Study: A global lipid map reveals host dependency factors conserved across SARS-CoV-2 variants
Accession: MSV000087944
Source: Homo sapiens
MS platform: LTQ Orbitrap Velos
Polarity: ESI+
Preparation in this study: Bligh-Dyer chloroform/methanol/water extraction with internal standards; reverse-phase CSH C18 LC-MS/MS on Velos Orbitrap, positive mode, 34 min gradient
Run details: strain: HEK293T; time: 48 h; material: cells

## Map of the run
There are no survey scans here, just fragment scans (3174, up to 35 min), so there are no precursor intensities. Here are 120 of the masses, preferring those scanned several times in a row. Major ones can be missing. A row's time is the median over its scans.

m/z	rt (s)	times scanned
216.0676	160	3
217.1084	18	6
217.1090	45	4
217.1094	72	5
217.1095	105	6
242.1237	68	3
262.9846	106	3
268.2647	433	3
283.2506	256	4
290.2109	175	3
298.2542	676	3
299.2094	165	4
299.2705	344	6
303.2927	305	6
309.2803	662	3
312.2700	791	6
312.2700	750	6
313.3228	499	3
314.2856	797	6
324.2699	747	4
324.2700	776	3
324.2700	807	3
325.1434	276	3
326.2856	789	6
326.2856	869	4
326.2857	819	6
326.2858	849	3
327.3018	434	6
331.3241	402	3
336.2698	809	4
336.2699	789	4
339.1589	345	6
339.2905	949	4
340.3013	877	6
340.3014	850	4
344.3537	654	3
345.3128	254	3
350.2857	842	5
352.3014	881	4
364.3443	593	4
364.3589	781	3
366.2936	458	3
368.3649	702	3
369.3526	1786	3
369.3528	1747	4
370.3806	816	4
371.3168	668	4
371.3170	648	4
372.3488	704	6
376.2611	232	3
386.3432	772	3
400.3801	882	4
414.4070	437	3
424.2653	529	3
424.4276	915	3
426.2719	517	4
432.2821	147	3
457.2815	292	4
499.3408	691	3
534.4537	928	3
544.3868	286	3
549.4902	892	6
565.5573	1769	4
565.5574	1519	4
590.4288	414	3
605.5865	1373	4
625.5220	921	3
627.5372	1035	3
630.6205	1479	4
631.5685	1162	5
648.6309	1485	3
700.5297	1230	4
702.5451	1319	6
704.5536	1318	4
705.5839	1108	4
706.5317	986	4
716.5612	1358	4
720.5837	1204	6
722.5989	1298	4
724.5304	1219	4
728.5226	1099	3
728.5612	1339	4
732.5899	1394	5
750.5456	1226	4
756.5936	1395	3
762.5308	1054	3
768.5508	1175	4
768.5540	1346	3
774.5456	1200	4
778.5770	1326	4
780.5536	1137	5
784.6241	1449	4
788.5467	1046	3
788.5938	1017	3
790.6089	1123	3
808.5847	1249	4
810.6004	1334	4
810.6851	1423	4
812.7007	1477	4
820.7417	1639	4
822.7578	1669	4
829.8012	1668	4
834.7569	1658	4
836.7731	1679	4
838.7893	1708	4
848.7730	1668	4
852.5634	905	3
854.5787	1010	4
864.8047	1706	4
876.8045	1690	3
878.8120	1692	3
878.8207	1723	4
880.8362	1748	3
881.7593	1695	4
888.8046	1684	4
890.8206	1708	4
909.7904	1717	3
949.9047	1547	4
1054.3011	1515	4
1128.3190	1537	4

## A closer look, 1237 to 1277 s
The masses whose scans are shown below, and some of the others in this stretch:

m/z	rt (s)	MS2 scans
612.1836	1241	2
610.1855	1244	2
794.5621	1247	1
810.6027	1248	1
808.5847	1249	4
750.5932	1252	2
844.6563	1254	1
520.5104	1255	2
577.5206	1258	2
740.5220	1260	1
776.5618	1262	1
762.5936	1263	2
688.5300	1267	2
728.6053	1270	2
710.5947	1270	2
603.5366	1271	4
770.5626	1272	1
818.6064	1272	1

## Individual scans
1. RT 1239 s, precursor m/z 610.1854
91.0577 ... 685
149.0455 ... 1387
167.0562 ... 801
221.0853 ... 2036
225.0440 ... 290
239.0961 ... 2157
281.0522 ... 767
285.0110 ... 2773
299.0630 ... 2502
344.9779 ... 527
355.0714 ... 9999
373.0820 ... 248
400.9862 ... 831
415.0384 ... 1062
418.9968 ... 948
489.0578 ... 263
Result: Likely siloxane background ion. Estimated probability 0.95.

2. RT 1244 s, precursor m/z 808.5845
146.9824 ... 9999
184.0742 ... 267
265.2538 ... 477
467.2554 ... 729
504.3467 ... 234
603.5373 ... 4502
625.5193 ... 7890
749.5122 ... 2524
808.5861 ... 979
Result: Ion formula C44H84NNaO8P+; adduct and structure open. Estimated probability 0.95. Likely class: Glycerophospholipids.
Peaks: 146.9824 C2H5NaO4P+; 265.2538 C18H33O+; 467.2554 C23H41NaO6P+; 603.5373 C39H71O4+; 749.5122 C41H75NaO8P+ loss of C3H9N; 808.5861 C44H84NNaO8P+ precursor

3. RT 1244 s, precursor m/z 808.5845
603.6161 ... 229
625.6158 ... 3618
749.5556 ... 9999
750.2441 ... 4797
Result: Ion formula C44H84NNaO8P+; adduct and structure open. This scan alone may not settle the call. Much of the strong signal is not assigned to this ion.

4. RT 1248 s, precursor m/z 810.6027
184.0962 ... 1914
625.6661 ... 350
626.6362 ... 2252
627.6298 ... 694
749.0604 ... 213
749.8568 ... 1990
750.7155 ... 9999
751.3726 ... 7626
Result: Ion formula probably C46H85NO8P+. This scan alone may not settle the call. Much of the strong signal is not assigned to this ion.

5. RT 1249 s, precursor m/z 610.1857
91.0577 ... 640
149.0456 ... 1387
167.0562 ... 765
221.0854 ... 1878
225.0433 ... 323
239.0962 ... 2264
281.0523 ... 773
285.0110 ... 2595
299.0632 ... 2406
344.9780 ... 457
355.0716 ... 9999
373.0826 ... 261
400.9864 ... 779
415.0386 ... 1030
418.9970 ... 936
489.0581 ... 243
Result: Likely siloxane background ion. Estimated probability 0.95.

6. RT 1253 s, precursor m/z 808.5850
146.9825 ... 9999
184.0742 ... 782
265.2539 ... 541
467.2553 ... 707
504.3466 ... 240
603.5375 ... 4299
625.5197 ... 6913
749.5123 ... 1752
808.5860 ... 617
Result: Ion formula probably C44H84NNaO8P+. Estimated probability 0.75. Likely class: Glycerophospholipids. This scan alone may not settle the call.
Peaks: 146.9825 C2H5NaO4P+; 265.2539 C18H33O+; 467.2553 C23H41NaO6P+; 603.5375 C39H71O4+; 749.5123 C41H75NaO8P+ loss of C3H9N; 808.5860 C44H84NNaO8P+ precursor

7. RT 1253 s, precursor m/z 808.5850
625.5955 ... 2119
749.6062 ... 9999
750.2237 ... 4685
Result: Ion formula probably C44H84NNaO8P+. This scan alone may not settle the call. Much of the strong signal is not assigned to this ion.

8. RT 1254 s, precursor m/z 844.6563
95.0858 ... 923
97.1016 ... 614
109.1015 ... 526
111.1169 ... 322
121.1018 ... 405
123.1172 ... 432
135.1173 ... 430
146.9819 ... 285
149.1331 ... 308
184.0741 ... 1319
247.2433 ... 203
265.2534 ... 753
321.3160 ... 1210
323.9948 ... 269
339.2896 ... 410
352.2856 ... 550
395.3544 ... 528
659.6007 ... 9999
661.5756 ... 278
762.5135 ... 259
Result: Low-mass fragments fit 109.1015 C8H13+, 97.1016 C7H13+, 95.0858 C7H11+. No confident formula. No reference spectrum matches.

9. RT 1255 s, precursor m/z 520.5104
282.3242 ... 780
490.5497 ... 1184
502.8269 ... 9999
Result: Ion formula C34H66NO2+; adduct and structure open. This scan alone may not settle the call. Much of the strong signal is not assigned to this ion.

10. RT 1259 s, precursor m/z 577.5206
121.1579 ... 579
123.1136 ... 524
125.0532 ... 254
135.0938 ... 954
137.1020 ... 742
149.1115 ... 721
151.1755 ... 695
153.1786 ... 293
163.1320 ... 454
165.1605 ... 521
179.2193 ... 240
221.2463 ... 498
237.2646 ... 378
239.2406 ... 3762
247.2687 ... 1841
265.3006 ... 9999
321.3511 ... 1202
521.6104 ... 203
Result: Ion formula probably C37H69O4+. Much of the strong signal is not assigned to this ion.

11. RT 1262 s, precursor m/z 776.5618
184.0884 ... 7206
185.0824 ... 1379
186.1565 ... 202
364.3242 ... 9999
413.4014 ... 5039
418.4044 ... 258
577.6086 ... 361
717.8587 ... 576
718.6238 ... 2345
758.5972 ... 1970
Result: Ion formula probably C45H79NO7P+.

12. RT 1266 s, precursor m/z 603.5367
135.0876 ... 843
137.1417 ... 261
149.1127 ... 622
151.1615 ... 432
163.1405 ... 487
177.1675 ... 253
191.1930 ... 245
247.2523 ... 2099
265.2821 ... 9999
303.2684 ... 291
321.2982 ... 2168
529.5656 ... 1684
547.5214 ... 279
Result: Ion formula probably C39H71O4+. Much of the strong signal is not assigned to this ion.

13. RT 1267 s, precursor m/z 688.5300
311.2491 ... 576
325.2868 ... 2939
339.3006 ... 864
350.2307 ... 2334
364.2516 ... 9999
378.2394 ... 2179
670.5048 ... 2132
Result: Ion formula probably C38H75NO7P+. This scan alone may not settle the call.

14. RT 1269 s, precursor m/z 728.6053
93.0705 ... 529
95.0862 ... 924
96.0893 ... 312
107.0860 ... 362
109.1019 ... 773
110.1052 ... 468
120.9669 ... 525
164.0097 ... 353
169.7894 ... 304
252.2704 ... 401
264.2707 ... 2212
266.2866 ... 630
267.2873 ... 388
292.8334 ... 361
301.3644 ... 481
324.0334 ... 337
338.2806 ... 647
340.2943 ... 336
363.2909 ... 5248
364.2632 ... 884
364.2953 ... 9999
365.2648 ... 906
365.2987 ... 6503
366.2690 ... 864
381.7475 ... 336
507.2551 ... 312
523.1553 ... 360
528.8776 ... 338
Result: Ion formula probably C42H82NO8+.

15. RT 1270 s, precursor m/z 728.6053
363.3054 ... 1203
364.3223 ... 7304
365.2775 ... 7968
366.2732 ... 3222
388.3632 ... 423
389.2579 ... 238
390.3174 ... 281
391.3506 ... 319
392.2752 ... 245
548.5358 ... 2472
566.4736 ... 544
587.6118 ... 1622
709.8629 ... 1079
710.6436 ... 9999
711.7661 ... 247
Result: Ion formula probably C42H82NO8+. Estimated probability 0.79.
Peaks: 363.3054 C27H39+; 364.3223 C23H42NO2+; 548.5358 C40H68+•

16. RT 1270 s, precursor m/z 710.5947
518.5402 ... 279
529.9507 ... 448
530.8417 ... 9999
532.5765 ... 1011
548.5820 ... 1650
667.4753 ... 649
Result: Ion formula probably C42H80NO7+. Much of the strong signal is not assigned to this ion.

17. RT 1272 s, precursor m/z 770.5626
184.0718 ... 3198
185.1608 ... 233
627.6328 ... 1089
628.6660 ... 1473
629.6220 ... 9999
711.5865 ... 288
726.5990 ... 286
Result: Ion formula probably C43H79NO8P+. The selected precursor is its M+2 isotope peak.

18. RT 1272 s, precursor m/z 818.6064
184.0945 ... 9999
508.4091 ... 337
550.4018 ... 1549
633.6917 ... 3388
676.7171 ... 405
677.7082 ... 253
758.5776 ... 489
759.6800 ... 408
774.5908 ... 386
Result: Ion formula probably C48H85NO7P+. This scan alone may not settle the call.

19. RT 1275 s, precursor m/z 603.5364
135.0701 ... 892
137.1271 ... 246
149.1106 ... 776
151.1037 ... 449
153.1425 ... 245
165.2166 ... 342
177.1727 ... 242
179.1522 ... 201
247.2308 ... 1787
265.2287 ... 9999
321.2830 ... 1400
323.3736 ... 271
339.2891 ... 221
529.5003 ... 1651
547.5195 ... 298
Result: Ion formula probably C39H71O4+. Much of the strong signal is not assigned to this ion.

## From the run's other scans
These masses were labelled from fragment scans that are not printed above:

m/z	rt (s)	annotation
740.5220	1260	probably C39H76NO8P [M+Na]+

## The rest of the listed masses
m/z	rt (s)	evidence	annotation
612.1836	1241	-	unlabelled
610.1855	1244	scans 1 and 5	probably a siloxane background ion
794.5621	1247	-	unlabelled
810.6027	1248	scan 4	tentatively C46H85NO8P+ (the spectrum may be mixed)
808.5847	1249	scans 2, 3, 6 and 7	C44H84NNaO8P+
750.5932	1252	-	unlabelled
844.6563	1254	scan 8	unlabelled
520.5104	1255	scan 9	probably C34H66NO2+ (the spectrum may be mixed)
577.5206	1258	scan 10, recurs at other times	tentatively C37H69O4+ (the spectrum may be mixed) (perhaps background, or a peak's tail)
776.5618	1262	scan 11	tentatively C45H79NO7P+
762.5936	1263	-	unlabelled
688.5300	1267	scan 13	tentatively C38H75NO7P+
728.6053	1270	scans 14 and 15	tentatively C42H82NO8+
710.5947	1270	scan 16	tentatively C42H80NO7+ (the spectrum may be mixed)
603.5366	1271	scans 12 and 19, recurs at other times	tentatively C39H71O4+ (the spectrum may be mixed) (perhaps background, or a peak's tail)
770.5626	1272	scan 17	perhaps an isotope peak of C43H79NO8P+
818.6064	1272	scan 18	tentatively C48H85NO7P+